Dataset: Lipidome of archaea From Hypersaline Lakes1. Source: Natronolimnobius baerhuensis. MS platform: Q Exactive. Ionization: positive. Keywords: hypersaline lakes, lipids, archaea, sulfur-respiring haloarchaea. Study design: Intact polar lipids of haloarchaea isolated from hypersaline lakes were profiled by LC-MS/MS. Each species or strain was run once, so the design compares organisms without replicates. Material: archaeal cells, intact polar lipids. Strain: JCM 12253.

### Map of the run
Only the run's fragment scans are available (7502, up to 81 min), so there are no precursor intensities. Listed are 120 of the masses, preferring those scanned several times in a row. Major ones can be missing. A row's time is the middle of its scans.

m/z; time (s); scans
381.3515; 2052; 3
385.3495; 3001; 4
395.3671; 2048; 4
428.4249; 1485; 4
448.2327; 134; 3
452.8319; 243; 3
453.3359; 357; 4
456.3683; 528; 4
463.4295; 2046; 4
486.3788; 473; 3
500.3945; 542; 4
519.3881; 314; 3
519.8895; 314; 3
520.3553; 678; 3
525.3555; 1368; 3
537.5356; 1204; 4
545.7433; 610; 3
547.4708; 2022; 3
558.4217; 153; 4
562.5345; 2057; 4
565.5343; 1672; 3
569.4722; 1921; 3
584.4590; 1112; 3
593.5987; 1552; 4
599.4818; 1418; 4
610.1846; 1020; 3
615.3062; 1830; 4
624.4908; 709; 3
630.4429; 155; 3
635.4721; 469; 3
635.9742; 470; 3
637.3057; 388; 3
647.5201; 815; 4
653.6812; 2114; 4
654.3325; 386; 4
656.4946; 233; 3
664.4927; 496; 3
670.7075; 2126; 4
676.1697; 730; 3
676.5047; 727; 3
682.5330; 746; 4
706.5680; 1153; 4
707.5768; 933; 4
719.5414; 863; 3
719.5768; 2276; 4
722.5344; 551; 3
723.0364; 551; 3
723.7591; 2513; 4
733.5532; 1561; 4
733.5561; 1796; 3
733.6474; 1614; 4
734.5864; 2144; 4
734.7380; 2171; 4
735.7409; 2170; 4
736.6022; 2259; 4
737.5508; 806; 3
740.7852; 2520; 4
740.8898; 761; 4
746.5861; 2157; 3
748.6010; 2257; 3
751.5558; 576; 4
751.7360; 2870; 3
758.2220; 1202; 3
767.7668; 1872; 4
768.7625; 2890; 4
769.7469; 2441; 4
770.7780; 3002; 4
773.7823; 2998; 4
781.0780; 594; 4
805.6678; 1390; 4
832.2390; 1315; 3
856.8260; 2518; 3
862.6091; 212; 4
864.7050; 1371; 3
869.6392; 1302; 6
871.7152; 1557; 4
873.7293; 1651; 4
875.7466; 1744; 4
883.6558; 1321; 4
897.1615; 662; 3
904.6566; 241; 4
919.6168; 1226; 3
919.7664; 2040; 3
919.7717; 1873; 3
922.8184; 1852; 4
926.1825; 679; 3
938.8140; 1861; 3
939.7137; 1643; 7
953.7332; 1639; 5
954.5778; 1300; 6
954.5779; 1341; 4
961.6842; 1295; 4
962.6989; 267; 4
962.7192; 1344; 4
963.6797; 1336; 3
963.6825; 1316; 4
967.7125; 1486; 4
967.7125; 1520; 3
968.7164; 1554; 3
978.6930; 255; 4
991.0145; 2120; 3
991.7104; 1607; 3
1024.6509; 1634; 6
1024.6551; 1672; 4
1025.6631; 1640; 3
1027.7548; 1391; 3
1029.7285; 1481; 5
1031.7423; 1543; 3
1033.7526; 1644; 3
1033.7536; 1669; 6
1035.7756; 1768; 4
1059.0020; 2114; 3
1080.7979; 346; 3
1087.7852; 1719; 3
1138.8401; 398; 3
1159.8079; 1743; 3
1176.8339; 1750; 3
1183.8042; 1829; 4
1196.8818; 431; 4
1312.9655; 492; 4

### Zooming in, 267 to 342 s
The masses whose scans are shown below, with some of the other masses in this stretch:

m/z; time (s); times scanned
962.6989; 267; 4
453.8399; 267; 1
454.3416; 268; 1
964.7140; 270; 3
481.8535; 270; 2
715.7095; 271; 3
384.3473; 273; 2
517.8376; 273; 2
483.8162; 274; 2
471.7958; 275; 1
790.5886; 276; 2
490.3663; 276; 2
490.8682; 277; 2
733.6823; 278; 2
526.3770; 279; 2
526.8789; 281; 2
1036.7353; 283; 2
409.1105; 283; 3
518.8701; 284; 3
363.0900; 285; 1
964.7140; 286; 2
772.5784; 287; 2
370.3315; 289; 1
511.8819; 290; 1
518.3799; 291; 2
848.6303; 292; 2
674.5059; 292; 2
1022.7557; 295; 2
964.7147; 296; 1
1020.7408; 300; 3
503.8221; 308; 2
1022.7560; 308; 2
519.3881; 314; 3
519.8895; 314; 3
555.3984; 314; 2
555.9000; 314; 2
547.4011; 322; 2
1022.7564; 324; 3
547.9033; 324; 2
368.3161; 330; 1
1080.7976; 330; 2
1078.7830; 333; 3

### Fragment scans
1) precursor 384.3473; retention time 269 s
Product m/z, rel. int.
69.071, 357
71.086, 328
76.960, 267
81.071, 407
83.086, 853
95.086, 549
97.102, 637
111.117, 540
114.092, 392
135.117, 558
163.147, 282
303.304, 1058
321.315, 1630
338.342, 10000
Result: Composition C23H46NO3+; not identified further.

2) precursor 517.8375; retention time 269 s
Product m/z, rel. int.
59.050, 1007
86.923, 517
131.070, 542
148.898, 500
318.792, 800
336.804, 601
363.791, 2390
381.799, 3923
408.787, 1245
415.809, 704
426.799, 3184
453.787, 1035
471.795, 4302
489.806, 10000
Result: Reads as inorganic or metal-containing ion. Confidence 0.80.

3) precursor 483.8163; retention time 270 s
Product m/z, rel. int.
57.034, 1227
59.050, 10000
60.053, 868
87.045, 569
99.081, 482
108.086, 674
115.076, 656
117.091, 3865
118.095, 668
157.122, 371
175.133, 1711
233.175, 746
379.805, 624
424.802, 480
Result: Reads as inorganic or metal-containing ion. This scan alone may not settle the call. Confidence 0.78.

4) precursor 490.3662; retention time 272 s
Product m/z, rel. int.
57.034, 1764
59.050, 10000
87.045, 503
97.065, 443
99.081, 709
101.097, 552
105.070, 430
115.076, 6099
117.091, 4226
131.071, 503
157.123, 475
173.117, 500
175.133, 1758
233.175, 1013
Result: Small ions: 131.071 C6H11O3+, 117.091 C6H13O2+, 115.076 C6H11O2+, 101.097 C6H13O+, 99.081 C6H11O+, 87.045 C4H7O2+. Formula: undetermined. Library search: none.

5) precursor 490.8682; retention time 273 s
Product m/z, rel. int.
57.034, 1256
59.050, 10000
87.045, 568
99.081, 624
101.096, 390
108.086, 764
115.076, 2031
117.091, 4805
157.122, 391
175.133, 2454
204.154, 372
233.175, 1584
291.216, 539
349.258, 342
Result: Small ions: 117.091 C6H13O2+, 115.076 C6H11O2+, 99.081 C6H11O+, 87.045 C4H7O2+. Formula: undetermined. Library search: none.

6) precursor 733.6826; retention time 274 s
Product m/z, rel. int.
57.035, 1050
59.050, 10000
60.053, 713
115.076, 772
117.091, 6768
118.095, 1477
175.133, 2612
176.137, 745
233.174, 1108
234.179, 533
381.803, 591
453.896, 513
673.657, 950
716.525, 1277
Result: Small ions: 117.091 C6H13O2+, 115.076 C6H11O2+. Formula: undetermined. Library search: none.

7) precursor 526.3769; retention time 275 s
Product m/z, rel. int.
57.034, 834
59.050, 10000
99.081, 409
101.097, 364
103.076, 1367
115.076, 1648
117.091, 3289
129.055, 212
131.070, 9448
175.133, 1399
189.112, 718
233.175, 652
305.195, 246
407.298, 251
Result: Small ions: 131.070 C6H11O3+, 117.091 C6H13O2+, 115.076 C6H11O2+, 103.076 C5H11O2+. Formula: undetermined. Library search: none.

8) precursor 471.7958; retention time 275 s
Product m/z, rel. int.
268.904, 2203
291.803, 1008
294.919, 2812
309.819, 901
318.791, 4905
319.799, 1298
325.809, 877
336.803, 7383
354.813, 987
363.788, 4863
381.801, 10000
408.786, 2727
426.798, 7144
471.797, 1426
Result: Reads as inorganic or metal-containing ion. Confidence 0.80.

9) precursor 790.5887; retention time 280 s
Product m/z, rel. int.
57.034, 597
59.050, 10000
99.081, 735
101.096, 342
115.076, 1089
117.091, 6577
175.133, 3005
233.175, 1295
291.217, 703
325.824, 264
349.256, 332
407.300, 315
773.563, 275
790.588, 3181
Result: [M+NH4]+ of C39H80O14; best candidate, uncertain: CC(O)COC(C)COC(C)COC(C)COC(C)COC(C)COC(C)COC(C)COC(C)COC(C)COC(C)COC(C)COC(C)CO. Confidence 0.58. Class: Organooxygen compounds.
Assigned peaks: 790.588: C39H84NO14+ precursor; 291.217: C15H31O5+; 233.175: C12H25O4+; 175.133: C9H19O3+; 117.091: C6H13O2+; 115.076: C6H11O2+; 99.081: C6H11O+; 59.050: C3H7O+; 57.034: C3H5O+
Chance of each structure for C39H80O14 [M+NH4]+: 58% CC(O)COC(C)COC(C)COC(C)COC(C)COC(C)COC(C)COC(C)COC(C)COC(C)COC(C)COC(C)COC(C)CO; 42% none of these

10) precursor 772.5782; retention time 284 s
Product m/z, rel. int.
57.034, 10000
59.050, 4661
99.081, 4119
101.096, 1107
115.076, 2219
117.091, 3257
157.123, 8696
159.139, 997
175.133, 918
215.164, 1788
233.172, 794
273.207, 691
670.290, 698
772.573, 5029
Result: Small ions: 159.139 C9H19O2+, 157.123 C9H17O2+, 117.091 C6H13O2+, 115.076 C6H11O2+, 101.096 C6H13O+, 99.081 C6H11O+, 59.050 C3H7O+. Formula: undetermined. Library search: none.

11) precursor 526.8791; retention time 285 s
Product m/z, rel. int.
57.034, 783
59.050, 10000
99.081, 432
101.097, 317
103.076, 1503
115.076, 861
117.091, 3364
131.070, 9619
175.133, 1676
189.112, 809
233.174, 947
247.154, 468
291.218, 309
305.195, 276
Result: Small ions: 131.070 C6H11O3+, 117.091 C6H13O2+, 115.076 C6H11O2+, 103.076 C5H11O2+. Formula: undetermined. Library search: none.

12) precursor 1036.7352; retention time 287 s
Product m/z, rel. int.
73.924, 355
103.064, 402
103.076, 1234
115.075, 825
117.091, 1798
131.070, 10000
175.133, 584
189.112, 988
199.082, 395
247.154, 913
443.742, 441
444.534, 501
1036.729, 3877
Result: Small ions: 131.070 C6H11O3+, 117.091 C6H13O2+, 115.075 C6H11O2+, 103.076 C5H11O2+. Formula: undetermined. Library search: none.

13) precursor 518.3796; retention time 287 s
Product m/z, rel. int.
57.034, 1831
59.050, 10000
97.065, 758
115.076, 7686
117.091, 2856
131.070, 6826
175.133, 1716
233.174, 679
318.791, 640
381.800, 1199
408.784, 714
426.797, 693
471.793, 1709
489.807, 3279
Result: Small ions: 131.070 C6H11O3+, 117.091 C6H13O2+, 115.076 C6H11O2+, 97.065 C6H9O+. Formula: undetermined. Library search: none.

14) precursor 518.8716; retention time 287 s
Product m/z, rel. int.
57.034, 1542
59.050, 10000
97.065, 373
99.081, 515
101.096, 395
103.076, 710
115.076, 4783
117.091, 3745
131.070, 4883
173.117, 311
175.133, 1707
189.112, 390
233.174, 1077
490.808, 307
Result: Small ions: 131.070 C6H11O3+, 117.091 C6H13O2+, 115.076 C6H11O2+, 103.076 C5H11O2+, 99.081 C6H11O+. Formula: undetermined. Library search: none.

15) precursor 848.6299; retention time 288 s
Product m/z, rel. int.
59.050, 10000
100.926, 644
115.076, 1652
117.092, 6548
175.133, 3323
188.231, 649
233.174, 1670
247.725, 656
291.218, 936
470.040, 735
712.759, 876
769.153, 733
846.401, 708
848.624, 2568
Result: [M+NH4]+ of C42H86O15; a weak lead is CC(O)COC(C)COC(C)COC(C)COC(C)COC(C)COC(C)COC(C)COC(C)COC(C)COC(C)COC(C)COC(C)COC(C)CO or something close to it. Confidence 0.52.
Assigned peaks: 291.218: C15H31O5+; 175.133: C9H19O3+; 117.092: C6H13O2+; 115.076: C6H11O2+; 59.050: C3H7O+
Chance of each structure for C42H86O15 [M+NH4]+: 45% CC(O)COC(C)COC(C)COC(C)COC(C)COC(C)COC(C)COC(C)COC(C)COC(C)COC(C)COC(C)COC(C)COC(C)CO; 55% none of these

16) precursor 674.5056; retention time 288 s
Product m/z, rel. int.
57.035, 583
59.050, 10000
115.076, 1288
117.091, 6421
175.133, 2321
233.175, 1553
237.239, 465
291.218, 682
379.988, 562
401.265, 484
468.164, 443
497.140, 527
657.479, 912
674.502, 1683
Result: Likely PPG (11), CC(O)COC(C)COC(C)COC(C)COC(C)COC(C)COC(C)COC(C)COC(C)COC(C)COC(C)CO (C33H68O12, [M+NH4]+). Confidence 0.71. Class: Organooxygen compounds.
Assigned peaks: 674.502: C33H72NO12+ precursor; 657.479: C33H69O12+; 291.218: C15H31O5+; 175.133: C9H19O3+; 117.091: C6H13O2+; 115.076: C6H11O2+; 59.050: C3H7O+; 57.035: C3H5O+
Chance of each structure for C33H68O12 [M+NH4]+: 71% PPG (11), CC(O)COC(C)COC(C)COC(C)COC(C)COC(C)COC(C)COC(C)COC(C)COC(C)COC(C)CO; 29% none of these

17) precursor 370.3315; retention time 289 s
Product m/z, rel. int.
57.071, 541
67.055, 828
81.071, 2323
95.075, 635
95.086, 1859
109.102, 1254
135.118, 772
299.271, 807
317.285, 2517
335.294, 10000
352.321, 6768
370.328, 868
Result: Likely formula C22H43NO3 ([M+H]+, ion C22H44NO3+). Confidence 0.77.
Assigned peaks: 352.321: C22H42NO2+; 317.285: C22H37O+; 135.118: C10H15+; 109.102: C8H13+; 95.086: C7H11+; 81.071: C6H9+; 67.055: C5H7+

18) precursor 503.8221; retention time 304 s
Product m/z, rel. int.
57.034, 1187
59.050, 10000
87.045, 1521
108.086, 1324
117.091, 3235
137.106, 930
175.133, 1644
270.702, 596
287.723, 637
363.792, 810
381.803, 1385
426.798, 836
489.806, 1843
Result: Small ions: 117.091 C6H13O2+, 87.045 C4H7O2+. Formula: undetermined. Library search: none.

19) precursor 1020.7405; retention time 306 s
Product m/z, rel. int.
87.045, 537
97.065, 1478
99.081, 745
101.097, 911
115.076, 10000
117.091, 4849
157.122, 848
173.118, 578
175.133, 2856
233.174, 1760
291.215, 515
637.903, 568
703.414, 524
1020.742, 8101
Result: Small ions: 173.118 C9H17O3+, 117.091 C6H13O2+, 115.076 C6H11O2+, 101.097 C6H13O+, 99.081 C6H11O+, 97.065 C6H9O+, 87.045 C4H7O2+. Formula: undetermined. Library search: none.

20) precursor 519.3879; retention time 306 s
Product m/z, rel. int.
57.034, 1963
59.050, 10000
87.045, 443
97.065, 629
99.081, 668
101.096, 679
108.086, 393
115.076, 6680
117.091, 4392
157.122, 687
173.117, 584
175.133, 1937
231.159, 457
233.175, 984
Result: Small ions: 117.091 C6H13O2+, 115.076 C6H11O2+, 101.096 C6H13O+, 99.081 C6H11O+, 97.065 C6H9O+. Formula: undetermined. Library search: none.

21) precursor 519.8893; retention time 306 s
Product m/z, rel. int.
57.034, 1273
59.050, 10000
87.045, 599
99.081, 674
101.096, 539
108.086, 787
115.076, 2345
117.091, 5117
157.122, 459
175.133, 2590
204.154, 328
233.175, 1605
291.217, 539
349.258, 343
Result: Small ions: 117.091 C6H13O2+, 115.076 C6H11O2+, 101.096 C6H13O+, 99.081 C6H11O+, 87.045 C4H7O2+. Formula: undetermined. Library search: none.

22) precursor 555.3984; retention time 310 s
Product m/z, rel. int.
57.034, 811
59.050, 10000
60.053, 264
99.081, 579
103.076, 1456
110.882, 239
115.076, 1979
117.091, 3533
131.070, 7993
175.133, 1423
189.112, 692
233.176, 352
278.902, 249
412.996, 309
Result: Small ions: 117.091 C6H13O2+, 115.076 C6H11O2+, 103.076 C5H11O2+, 99.081 C6H11O+. Formula: undetermined. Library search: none.

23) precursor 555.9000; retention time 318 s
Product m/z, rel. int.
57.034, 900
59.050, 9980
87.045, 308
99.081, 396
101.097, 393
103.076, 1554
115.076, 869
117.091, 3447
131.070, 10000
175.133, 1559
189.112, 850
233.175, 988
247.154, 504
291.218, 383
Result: Small ions: 131.070 C6H11O3+, 117.091 C6H13O2+, 115.076 C6H11O2+, 103.076 C5H11O2+. Formula: undetermined. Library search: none.

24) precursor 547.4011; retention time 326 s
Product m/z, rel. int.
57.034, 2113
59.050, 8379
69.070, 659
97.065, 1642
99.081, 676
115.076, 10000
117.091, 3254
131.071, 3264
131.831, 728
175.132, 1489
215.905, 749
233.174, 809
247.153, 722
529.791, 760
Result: Small ions: 131.071 C6H11O3+, 117.091 C6H13O2+, 115.076 C6H11O2+, 99.081 C6H11O+, 97.065 C6H9O+, 69.070 C5H9+. Formula: undetermined. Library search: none.

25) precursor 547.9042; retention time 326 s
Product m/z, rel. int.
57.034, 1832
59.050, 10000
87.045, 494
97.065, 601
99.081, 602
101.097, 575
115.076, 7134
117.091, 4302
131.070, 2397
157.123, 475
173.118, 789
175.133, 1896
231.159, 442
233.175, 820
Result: Small ions: 173.118 C9H17O3+, 117.091 C6H13O2+, 115.076 C6H11O2+, 101.097 C6H13O+, 99.081 C6H11O+, 97.065 C6H9O+. Formula: undetermined. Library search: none.

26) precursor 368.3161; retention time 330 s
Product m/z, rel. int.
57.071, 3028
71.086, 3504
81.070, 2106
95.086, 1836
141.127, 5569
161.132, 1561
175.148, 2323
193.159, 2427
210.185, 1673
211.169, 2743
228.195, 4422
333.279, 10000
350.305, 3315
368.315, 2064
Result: Composition C22H42NO3+; not identified further. Confidence 0.94.
Assigned peaks: 368.315: C22H42NO3+ precursor; 333.279: C22H37O2+; 211.169: C13H23O2+; 193.159: C13H21O+; 175.148: C13H19+; 141.127: C9H17O+; 95.086: C7H11+; 81.070: C6H9+; 71.086: C5H11+; 57.071: C4H9+

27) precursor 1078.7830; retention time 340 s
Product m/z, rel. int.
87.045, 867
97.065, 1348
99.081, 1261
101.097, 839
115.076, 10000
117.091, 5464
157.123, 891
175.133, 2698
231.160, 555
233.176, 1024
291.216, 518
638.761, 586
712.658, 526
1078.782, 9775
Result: Small ions: 157.123 C9H17O2+, 117.091 C6H13O2+, 115.076 C6H11O2+, 101.097 C6H13O+, 99.081 C6H11O+, 97.065 C6H9O+, 87.045 C4H7O2+. Formula: undetermined. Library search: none.

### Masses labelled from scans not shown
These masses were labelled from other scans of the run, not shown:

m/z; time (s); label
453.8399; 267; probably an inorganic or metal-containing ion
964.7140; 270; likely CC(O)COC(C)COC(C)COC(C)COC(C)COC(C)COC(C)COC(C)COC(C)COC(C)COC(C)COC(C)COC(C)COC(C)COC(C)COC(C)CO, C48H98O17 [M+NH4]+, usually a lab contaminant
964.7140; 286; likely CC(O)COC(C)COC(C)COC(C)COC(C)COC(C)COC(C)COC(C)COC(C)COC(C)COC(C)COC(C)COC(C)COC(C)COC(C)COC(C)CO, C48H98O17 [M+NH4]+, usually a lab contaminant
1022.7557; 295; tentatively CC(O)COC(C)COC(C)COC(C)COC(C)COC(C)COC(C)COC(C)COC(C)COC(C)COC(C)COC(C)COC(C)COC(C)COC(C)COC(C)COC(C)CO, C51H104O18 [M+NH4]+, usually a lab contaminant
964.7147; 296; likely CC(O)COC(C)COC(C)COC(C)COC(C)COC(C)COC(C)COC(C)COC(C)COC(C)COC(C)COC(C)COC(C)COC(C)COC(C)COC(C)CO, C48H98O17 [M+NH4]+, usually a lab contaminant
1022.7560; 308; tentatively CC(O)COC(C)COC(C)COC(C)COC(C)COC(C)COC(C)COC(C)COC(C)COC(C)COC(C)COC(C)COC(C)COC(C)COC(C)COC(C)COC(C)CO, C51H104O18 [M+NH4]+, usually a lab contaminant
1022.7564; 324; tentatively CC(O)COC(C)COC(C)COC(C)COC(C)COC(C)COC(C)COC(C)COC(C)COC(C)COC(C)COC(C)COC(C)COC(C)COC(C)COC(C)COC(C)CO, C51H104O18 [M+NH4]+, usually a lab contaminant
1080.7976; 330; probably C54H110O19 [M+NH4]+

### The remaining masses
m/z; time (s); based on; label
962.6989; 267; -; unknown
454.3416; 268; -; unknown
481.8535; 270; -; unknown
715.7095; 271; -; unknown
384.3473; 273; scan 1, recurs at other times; probably C23H46NO3+ (perhaps background, or a peak's tail)
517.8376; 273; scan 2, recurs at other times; probably an inorganic or metal-containing ion (perhaps background, or a peak's tail)
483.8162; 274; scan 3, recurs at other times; probably an inorganic or metal-containing ion (perhaps background, or a peak's tail)
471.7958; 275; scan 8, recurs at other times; probably an inorganic or metal-containing ion (perhaps background, or a peak's tail)
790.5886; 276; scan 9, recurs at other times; tentatively CC(O)COC(C)COC(C)COC(C)COC(C)COC(C)COC(C)COC(C)COC(C)COC(C)COC(C)COC(C)COC(C)CO, C39H80O14 [M+NH4]+, usually a lab contaminant (perhaps background, or a peak's tail)
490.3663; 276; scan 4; unknown
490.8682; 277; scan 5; unknown
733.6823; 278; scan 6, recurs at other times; unknown (perhaps background, or a peak's tail)
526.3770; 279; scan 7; unknown
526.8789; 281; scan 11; unknown
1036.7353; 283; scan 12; unknown
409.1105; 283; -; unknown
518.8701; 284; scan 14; unknown
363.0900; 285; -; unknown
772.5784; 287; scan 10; unknown
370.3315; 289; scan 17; probably C22H43NO3 [M+H]+
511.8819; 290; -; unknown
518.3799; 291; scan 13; unknown
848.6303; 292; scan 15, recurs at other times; tentatively CC(O)COC(C)COC(C)COC(C)COC(C)COC(C)COC(C)COC(C)COC(C)COC(C)COC(C)COC(C)COC(C)COC(C)CO or an isomer, C42H86O15 [M+NH4]+, usually a lab contaminant (perhaps background, or a peak's tail)
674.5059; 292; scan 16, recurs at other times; likely PPG (11), C33H68O12 [M+NH4]+, usually a lab contaminant (perhaps background, or a peak's tail)
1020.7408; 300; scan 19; unknown
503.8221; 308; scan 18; unknown
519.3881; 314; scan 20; unknown
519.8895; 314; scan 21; unknown
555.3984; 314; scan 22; unknown
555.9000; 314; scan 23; unknown
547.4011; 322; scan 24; unknown
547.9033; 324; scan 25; unknown
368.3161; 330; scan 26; C22H42NO3+
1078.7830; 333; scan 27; unknown